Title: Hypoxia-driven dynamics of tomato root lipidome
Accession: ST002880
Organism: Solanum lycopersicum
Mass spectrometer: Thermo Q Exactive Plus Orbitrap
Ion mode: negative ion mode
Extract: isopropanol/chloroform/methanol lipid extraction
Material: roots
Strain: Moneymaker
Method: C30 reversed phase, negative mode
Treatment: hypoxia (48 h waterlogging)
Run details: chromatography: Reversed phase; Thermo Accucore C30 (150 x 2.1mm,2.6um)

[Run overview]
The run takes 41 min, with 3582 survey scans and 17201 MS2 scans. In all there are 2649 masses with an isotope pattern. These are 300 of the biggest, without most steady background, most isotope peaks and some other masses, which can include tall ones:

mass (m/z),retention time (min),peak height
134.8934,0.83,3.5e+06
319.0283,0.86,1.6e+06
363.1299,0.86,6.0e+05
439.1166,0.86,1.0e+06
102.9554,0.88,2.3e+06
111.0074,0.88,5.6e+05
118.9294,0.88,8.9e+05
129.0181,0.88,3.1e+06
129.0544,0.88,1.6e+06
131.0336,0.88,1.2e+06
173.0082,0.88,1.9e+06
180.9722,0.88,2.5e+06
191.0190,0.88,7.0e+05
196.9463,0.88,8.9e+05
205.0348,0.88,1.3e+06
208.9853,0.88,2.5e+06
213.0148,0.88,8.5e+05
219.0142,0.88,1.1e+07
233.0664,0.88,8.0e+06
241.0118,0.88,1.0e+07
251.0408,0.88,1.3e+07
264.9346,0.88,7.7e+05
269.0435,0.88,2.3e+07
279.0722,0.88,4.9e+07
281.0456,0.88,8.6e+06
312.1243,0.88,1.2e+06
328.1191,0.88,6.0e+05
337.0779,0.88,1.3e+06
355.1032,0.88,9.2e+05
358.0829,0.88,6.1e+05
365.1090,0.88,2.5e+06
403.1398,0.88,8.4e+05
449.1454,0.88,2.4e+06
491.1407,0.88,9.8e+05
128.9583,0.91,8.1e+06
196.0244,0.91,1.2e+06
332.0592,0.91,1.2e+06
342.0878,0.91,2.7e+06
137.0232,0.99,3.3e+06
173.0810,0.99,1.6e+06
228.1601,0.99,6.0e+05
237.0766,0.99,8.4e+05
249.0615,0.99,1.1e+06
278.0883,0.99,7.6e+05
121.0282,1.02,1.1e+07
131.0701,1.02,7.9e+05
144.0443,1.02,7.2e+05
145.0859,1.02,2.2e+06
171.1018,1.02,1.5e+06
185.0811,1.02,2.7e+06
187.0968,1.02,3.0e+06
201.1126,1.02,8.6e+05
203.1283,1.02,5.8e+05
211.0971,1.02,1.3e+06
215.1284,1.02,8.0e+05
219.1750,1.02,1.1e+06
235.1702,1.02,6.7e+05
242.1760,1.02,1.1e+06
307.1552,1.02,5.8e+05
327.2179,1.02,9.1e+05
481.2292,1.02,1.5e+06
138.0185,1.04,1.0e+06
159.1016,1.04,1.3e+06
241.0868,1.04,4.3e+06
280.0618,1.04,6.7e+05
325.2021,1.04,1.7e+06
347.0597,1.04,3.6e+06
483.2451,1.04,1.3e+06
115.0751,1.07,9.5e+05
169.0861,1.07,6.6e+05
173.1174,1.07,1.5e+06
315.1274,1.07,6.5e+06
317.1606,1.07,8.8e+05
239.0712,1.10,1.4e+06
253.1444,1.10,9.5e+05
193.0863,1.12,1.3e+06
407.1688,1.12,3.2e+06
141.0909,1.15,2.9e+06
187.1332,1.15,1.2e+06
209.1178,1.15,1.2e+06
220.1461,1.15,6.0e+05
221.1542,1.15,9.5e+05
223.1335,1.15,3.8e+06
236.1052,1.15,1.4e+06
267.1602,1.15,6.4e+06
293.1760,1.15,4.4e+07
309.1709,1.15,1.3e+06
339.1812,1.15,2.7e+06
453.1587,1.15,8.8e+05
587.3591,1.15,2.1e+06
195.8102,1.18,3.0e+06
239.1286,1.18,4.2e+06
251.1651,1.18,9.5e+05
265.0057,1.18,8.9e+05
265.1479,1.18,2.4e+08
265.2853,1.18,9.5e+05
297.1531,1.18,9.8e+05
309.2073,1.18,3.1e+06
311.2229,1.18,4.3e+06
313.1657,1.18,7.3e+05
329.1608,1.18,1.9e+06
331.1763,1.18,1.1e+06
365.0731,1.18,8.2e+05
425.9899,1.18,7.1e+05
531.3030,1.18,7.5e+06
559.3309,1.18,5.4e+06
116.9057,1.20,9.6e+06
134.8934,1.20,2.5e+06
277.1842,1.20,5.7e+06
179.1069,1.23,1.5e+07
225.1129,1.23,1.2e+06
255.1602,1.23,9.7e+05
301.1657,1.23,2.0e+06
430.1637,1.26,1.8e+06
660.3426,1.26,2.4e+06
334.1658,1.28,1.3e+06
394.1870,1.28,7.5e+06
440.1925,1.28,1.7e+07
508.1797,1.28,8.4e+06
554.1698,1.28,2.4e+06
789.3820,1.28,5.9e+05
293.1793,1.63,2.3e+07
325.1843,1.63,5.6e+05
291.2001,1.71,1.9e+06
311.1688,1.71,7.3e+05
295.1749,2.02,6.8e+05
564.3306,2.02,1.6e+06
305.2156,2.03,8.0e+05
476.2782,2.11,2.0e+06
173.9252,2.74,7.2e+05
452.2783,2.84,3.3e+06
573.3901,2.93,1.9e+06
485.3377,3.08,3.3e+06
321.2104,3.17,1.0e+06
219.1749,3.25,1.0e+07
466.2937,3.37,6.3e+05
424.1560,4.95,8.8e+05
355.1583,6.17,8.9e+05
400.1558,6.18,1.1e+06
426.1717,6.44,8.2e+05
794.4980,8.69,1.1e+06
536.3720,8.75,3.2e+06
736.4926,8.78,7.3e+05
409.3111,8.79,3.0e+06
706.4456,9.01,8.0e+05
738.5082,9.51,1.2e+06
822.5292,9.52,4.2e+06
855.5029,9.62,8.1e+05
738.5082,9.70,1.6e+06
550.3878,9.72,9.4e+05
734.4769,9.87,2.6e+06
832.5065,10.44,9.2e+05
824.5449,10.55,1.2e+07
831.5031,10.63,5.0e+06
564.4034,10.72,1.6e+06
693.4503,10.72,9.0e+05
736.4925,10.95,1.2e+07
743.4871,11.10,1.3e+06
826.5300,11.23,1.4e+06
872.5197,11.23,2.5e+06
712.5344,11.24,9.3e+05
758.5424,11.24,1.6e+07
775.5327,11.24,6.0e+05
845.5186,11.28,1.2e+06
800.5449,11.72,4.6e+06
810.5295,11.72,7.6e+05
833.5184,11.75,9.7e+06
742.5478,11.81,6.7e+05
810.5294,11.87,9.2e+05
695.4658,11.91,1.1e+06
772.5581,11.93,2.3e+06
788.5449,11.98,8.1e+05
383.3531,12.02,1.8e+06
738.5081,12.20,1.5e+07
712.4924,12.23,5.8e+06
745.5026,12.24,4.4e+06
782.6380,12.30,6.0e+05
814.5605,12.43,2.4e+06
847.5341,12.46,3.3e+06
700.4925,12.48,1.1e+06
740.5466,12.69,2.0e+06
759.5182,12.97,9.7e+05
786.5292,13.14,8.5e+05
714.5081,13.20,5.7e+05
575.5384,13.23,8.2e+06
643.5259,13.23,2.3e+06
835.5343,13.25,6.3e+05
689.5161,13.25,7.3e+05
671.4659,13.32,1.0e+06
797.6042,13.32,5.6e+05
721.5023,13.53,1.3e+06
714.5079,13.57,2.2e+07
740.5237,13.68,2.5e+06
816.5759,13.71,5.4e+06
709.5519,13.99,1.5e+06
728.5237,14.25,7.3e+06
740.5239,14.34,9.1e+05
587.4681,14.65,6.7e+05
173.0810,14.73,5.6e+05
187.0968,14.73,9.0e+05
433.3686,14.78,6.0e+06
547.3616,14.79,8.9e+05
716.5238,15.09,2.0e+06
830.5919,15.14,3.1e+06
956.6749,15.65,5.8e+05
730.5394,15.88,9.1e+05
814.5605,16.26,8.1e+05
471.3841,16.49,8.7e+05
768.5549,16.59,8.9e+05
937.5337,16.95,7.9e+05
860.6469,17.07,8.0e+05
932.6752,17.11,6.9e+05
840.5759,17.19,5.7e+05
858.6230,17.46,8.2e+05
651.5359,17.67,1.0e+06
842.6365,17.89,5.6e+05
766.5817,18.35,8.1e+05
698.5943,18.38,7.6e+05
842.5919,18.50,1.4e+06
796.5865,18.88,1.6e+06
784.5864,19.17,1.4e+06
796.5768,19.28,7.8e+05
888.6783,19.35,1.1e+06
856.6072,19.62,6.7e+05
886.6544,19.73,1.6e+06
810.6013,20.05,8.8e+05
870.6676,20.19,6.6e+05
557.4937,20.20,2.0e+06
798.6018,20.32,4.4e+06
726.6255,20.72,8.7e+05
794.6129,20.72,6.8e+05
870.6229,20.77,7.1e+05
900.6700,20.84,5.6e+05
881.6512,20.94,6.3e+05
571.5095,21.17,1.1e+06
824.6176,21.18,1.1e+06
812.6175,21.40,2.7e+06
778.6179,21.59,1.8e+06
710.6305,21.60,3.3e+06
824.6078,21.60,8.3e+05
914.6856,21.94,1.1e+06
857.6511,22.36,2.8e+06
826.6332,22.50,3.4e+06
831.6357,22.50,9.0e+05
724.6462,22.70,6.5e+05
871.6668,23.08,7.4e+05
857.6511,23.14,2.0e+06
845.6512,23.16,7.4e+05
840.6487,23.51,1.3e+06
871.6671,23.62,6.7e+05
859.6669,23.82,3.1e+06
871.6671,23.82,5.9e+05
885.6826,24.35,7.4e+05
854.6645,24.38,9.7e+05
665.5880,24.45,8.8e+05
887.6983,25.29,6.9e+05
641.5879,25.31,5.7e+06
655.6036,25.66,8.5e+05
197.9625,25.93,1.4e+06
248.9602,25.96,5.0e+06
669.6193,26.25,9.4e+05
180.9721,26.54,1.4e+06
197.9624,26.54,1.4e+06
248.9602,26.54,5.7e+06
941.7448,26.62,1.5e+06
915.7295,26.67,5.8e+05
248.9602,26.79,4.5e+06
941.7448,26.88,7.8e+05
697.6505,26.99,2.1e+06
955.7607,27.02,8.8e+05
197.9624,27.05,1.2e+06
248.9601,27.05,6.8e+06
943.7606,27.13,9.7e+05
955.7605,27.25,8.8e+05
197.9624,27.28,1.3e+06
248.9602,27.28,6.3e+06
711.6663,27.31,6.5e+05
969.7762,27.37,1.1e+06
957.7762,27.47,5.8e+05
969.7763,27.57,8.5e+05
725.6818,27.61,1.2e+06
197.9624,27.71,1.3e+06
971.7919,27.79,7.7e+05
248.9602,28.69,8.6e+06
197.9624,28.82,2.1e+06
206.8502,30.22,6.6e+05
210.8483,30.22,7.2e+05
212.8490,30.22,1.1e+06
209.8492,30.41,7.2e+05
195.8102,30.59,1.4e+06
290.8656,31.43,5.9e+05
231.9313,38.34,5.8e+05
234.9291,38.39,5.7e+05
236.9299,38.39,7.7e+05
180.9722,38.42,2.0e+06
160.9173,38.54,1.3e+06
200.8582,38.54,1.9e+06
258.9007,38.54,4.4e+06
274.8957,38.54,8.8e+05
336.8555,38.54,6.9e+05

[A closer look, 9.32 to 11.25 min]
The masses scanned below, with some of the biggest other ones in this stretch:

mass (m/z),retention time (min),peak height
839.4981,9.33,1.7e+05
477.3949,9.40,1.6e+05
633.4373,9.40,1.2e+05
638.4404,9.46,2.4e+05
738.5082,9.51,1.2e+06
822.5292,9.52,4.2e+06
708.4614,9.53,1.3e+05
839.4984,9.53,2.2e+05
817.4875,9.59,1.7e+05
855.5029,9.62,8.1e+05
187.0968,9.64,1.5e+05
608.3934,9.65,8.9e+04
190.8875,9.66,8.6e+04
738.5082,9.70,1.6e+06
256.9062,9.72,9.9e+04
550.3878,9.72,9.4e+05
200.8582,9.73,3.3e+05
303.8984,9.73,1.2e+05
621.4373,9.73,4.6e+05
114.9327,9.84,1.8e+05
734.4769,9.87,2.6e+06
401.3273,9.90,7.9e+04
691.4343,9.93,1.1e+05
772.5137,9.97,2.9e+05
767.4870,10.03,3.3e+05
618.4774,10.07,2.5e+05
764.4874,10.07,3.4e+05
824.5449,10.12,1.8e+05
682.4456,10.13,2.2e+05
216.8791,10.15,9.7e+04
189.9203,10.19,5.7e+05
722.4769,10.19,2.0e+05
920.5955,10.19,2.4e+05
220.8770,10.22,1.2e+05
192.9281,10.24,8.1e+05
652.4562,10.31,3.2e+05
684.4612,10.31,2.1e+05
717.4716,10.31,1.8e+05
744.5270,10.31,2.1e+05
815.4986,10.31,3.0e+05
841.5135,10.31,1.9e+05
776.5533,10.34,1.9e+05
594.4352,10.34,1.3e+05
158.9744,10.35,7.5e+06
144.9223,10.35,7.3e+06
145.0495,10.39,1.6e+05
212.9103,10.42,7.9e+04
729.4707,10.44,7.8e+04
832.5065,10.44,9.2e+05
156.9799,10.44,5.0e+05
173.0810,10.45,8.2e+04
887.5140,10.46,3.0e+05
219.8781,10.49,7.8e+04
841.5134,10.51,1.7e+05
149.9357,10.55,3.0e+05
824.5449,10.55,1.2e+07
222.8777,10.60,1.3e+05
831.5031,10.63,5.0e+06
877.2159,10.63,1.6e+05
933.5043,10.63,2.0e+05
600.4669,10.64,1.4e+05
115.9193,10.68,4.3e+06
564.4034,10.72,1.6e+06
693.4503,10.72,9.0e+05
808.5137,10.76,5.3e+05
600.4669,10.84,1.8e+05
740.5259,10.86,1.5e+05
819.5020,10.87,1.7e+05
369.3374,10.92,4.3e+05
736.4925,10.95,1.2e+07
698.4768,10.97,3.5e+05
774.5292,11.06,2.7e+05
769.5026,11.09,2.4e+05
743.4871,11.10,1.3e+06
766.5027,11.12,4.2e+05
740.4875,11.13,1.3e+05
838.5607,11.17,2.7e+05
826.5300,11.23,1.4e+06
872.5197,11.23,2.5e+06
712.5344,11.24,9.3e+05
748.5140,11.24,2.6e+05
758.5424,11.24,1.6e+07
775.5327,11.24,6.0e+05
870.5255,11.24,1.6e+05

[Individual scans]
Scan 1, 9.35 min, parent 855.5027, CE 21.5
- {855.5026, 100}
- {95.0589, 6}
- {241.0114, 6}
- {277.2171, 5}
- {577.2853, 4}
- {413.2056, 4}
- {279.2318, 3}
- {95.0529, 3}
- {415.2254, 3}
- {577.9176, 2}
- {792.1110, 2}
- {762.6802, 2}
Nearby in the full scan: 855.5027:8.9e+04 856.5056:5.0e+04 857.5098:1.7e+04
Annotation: Lipid: PI 18:2_18:3 (C45H77O13P, [M-H]-).

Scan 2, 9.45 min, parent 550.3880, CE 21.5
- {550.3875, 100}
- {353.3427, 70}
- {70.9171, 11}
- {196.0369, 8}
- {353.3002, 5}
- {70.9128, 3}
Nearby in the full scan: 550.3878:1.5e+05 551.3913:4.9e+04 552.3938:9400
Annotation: Lipid: LPE 23:0 (C28H58NO7P, [M-H]-).

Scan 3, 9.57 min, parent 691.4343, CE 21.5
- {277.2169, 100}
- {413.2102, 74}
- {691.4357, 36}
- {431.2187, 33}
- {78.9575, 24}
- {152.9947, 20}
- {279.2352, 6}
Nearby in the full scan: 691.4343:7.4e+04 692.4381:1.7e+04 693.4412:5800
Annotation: The fragments point to phosphatidic acid: PA 18:3_18:3, C39H65O8P, [M-H]-.

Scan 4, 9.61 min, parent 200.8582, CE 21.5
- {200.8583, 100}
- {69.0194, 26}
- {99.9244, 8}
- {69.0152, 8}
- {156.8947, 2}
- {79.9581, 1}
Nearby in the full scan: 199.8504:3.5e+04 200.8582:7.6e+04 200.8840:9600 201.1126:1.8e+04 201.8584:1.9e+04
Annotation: Reads as inorganic or metal-containing ion. A better scan would help confirm this. Confidence 0.78.

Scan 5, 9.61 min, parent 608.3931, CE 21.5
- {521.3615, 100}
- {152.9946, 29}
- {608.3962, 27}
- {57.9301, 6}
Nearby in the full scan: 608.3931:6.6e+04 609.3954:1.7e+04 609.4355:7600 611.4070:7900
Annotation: Probably PS O-24:0, C30H60NO9P, as [M-H]-. Confidence 0.85.

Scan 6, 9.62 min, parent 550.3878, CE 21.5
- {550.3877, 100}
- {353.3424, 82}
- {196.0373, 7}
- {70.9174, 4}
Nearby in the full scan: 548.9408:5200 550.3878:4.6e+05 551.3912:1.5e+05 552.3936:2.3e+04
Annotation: A weak lead: LPE 23:0, C28H58NO7P, [M-H]-. Confidence 0.55.

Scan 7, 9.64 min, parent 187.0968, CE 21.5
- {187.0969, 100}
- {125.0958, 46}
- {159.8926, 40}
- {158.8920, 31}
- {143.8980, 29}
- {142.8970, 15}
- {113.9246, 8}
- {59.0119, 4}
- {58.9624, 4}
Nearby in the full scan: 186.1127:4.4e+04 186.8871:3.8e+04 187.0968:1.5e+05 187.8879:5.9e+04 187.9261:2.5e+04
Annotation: Reads as inorganic or metal-containing ion. A better scan would help confirm this. Confidence 0.78.

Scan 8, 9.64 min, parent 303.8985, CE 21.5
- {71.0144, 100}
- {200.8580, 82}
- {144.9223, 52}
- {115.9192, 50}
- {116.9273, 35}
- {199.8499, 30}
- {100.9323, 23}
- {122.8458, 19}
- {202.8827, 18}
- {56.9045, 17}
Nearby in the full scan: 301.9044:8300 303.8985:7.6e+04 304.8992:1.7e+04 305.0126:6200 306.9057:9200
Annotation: Reads as inorganic or metal-containing ion. Confidence 0.80.

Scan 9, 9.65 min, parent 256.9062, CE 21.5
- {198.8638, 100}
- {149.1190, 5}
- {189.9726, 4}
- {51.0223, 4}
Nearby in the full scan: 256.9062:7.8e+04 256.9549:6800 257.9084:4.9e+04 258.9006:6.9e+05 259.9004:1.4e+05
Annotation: Reads as inorganic or metal-containing ion. Confidence 0.65.

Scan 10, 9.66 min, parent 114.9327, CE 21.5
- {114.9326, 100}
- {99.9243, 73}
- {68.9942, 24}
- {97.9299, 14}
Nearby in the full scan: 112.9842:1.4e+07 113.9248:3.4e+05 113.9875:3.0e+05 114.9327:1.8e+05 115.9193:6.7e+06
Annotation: Reads as inorganic or metal-containing ion. A better scan would help confirm this. Confidence 0.78.

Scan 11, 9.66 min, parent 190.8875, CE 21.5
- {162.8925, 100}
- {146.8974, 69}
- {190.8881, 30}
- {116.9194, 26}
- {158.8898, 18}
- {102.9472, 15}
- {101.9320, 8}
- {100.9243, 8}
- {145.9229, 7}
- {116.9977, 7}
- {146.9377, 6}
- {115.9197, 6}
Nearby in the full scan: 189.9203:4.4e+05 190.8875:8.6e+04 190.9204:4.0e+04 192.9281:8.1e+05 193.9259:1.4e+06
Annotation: Reads as inorganic or metal-containing ion. Confidence 0.80. The spectrum may be mixed.

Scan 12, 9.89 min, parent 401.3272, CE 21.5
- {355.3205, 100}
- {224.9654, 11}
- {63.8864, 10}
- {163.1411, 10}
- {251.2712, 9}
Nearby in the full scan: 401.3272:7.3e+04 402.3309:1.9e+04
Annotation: Ion formula C23H45O5-; adduct and structure open. Confidence 0.98. Likely class: Fatty Acyls.

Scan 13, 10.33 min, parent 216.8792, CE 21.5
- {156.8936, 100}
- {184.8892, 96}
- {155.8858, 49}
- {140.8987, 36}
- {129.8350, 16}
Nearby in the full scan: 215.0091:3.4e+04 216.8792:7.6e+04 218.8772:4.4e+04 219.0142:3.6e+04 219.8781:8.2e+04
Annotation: Reads as inorganic or metal-containing ion. Confidence 0.80.

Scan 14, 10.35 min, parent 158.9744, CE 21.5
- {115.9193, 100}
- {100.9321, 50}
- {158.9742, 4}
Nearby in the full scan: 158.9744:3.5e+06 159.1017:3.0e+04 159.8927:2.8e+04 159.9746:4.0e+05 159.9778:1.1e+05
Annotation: Reads as inorganic or metal-containing ion. Confidence 0.80.

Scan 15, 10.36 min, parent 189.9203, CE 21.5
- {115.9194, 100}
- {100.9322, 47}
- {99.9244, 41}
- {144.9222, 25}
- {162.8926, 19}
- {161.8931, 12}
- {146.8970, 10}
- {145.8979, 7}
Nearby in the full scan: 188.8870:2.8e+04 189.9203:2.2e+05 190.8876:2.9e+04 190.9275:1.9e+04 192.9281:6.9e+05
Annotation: Reads as inorganic or metal-containing ion. Confidence 0.80.

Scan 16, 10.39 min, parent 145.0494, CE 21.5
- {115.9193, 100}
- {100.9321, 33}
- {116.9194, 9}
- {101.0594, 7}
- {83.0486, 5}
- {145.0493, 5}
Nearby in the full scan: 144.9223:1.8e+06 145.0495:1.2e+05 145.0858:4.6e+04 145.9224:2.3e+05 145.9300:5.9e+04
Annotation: Reads as inorganic or metal-containing ion. Confidence 0.80. The spectrum may be mixed.

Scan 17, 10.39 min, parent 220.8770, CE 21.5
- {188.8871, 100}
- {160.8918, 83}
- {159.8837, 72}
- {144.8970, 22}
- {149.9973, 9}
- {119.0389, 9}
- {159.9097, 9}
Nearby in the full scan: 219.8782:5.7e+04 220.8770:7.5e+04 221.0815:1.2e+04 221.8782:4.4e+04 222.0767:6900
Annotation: Reads as inorganic or metal-containing ion. Confidence 0.80.

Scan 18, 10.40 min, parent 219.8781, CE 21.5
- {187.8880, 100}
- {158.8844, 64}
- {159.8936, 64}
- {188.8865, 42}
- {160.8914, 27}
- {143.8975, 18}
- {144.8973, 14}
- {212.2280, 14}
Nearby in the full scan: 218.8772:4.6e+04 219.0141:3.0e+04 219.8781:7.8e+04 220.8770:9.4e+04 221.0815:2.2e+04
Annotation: Reads as inorganic or metal-containing ion. Confidence 0.80.

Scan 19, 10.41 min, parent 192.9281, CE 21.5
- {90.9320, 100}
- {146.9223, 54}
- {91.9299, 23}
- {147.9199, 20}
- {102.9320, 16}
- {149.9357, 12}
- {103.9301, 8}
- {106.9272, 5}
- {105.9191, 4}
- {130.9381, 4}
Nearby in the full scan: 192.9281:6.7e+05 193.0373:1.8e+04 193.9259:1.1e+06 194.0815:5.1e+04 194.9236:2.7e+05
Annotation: Reads as inorganic or metal-containing ion. Confidence 0.80.

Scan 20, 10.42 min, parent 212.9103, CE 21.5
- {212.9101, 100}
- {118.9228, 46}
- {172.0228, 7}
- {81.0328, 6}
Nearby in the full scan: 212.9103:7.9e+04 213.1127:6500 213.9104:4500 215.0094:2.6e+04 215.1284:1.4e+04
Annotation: Reads as inorganic or metal-containing ion. A better scan would help confirm this. Confidence 0.78.

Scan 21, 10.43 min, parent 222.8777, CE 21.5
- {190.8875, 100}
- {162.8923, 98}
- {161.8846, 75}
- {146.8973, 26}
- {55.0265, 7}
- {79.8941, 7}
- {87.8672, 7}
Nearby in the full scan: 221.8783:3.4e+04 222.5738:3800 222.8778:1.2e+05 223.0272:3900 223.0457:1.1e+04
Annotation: Reads as inorganic or metal-containing ion. Confidence 0.80.

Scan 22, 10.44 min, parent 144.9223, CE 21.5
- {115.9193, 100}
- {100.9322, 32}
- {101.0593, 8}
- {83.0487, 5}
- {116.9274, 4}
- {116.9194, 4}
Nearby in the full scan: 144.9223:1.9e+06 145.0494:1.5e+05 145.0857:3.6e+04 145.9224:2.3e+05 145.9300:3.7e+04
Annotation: Reads as inorganic or metal-containing ion. Confidence 0.80.

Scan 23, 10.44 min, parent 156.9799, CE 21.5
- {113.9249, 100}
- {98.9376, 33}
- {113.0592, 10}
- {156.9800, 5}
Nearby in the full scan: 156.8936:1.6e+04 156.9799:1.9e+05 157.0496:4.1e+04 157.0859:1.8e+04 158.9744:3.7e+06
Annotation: Reads as inorganic or metal-containing ion. Confidence 0.80.

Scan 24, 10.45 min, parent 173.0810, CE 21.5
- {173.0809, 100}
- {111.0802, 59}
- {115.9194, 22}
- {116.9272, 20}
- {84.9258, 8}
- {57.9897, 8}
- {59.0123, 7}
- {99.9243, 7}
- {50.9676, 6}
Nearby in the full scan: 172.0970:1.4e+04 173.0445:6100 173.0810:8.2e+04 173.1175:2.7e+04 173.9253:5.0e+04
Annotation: Reads as inorganic or metal-containing ion. A better scan would help confirm this. Confidence 0.78.

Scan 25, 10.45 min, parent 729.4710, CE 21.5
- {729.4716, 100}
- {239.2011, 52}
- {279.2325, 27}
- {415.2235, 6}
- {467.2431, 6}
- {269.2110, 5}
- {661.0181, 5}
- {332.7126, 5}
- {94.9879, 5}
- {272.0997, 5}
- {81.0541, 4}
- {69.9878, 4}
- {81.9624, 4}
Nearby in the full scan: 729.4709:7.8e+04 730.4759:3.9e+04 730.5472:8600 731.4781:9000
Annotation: Ion C39H70O10P-, likely [M-H]- of C39H71O10P; structure open. Confidence 0.95. Likely class: Glycerophospholipids.

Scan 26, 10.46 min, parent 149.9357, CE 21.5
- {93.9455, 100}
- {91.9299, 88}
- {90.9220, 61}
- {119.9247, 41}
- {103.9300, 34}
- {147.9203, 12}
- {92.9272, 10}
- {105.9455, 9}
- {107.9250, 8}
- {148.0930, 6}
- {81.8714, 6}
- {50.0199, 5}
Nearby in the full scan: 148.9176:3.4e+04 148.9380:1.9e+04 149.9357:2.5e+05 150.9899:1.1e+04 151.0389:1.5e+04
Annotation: Reads as inorganic or metal-containing ion. Confidence 0.80.

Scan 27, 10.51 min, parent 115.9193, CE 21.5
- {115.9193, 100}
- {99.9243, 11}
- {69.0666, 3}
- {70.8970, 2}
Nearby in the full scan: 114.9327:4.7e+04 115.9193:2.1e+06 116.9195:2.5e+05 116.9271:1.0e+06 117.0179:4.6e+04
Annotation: Reads as inorganic or metal-containing ion. A better scan would help confirm this. Confidence 0.78.

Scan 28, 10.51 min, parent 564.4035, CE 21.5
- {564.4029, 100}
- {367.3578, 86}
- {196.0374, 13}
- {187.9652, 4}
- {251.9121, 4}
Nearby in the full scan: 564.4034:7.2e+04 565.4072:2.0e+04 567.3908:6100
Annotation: Probably LPE 24:0, C29H60NO7P, as [M-H]-. Confidence 0.81.

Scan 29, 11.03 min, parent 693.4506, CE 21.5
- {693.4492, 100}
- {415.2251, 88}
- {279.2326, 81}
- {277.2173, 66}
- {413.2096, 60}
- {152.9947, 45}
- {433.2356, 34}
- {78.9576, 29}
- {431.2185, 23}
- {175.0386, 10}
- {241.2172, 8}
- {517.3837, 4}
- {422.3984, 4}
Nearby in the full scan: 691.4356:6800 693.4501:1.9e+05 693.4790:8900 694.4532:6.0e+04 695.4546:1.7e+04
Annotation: PA 18:2_18:3, C39H67O8P, [M-H]-; phosphatidic acid by its class-specific fragments.

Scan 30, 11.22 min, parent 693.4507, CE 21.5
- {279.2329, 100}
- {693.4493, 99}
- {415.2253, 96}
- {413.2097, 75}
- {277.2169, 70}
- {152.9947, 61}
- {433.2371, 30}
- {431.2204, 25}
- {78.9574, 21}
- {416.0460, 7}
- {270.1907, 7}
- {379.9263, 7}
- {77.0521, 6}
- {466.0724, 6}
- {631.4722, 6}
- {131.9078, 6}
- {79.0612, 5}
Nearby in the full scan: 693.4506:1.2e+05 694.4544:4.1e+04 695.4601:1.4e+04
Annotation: The fragments point to phosphatidic acid: PA 18:2_18:3, C39H67O8P, [M-H]-. Chain lengths come from the fragments; sn-positions and double-bond positions are open.

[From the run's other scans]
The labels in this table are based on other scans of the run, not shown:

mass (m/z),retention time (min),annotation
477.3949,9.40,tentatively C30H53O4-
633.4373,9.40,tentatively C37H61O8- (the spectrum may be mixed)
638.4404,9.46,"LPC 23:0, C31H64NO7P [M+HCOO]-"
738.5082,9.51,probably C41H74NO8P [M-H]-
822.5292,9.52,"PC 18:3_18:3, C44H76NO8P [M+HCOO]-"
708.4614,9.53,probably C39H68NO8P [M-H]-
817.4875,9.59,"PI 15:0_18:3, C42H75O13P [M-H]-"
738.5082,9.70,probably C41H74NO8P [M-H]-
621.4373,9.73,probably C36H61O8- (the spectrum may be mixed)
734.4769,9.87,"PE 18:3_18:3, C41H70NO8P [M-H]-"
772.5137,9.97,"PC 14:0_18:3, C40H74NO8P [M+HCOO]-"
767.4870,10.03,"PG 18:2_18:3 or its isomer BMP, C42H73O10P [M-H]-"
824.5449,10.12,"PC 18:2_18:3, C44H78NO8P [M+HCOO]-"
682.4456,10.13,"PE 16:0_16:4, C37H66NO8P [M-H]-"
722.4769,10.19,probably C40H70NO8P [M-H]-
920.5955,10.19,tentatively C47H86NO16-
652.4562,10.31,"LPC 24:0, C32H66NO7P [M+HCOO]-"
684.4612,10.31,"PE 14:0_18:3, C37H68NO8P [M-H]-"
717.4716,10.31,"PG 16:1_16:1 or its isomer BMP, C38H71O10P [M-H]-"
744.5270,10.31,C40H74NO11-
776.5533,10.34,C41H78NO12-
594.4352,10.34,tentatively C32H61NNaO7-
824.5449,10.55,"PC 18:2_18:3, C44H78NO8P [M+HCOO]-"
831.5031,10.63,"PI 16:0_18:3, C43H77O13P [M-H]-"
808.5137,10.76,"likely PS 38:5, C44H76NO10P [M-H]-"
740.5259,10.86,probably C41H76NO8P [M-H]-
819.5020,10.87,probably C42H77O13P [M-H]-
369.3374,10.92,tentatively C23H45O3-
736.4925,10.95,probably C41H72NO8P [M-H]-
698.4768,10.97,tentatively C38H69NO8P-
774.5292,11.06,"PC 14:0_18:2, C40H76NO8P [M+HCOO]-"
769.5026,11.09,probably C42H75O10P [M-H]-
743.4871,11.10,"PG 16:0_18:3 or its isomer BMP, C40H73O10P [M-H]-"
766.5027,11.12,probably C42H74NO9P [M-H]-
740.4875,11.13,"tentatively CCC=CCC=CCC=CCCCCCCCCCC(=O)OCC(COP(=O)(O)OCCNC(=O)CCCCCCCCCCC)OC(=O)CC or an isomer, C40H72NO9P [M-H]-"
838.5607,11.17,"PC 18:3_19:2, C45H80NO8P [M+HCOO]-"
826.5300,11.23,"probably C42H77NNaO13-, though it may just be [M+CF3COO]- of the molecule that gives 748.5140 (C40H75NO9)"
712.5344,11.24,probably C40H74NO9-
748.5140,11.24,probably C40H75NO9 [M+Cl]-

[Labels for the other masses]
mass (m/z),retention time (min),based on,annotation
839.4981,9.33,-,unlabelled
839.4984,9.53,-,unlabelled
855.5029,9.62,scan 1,"PI 18:2_18:3, C45H77O13P [M-H]-"
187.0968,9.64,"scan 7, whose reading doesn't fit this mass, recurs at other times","unlabelled (perhaps background, or a peak's tail)"
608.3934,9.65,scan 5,"likely PS O-24:0, C30H60NO9P [M-H]-"
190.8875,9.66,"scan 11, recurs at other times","probably an inorganic or metal-containing ion (perhaps background, or a peak's tail)"
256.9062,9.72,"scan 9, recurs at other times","probably an inorganic or metal-containing ion (perhaps background, or a peak's tail)"
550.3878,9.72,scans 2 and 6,"LPE 23:0, C28H58NO7P [M-H]-"
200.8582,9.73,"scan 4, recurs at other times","probably an inorganic or metal-containing ion (perhaps background, or a peak's tail)"
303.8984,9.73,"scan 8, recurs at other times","probably an inorganic or metal-containing ion (perhaps background, or a peak's tail)"
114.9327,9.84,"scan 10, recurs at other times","probably an inorganic or metal-containing ion (perhaps background, or a peak's tail)"
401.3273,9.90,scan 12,C23H45O5-
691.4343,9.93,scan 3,"PA 18:3_18:3, C39H65O8P [M-H]-"
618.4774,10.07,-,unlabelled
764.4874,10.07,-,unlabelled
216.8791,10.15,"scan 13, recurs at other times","probably an inorganic or metal-containing ion (perhaps background, or a peak's tail)"
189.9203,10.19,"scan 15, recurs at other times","probably an inorganic or metal-containing ion (perhaps background, or a peak's tail)"
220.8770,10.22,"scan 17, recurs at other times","probably an inorganic or metal-containing ion (perhaps background, or a peak's tail)"
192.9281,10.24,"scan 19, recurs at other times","probably an inorganic or metal-containing ion (perhaps background, or a peak's tail)"
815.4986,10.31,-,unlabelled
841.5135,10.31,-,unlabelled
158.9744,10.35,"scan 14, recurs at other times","probably an inorganic or metal-containing ion (perhaps background, or a peak's tail)"
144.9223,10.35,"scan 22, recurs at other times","probably an inorganic or metal-containing ion (perhaps background, or a peak's tail)"
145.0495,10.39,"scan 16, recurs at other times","probably an inorganic or metal-containing ion (perhaps background, or a peak's tail)"
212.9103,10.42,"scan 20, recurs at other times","probably an inorganic or metal-containing ion (perhaps background, or a peak's tail)"
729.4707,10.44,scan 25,probably C39H71O10P [M-H]-
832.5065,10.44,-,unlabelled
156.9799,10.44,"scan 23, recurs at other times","probably an inorganic or metal-containing ion (perhaps background, or a peak's tail)"
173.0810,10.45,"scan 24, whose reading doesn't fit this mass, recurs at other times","unlabelled (perhaps background, or a peak's tail)"
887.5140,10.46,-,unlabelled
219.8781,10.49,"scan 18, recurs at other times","probably an inorganic or metal-containing ion (perhaps background, or a peak's tail)"
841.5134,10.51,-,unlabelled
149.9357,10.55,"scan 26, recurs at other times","probably an inorganic or metal-containing ion (perhaps background, or a peak's tail)"
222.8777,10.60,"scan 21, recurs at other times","probably an inorganic or metal-containing ion (perhaps background, or a peak's tail)"
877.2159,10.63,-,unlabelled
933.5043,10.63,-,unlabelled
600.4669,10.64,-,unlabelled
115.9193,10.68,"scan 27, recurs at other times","probably an inorganic or metal-containing ion (perhaps background, or a peak's tail)"
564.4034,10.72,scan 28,"likely LPE 24:0, C29H60NO7P [M-H]-"
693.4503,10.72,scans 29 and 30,"PA 18:2_18:3, C39H67O8P [M-H]-"
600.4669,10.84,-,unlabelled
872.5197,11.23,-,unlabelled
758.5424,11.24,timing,probably [M+HCOO]- of the molecule that gives 748.5140 (C40H75NO9)
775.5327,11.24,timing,probably [M+NO3]- of the molecule that gives 748.5140 (C40H75NO9)
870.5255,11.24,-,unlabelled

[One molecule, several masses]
- At 11.24 min, 3 masses probably come from one molecule, C40H75NO9: 748.5140 [M+Cl]-, 758.5424 [M+HCOO]- and 775.5327 [M+NO3]-.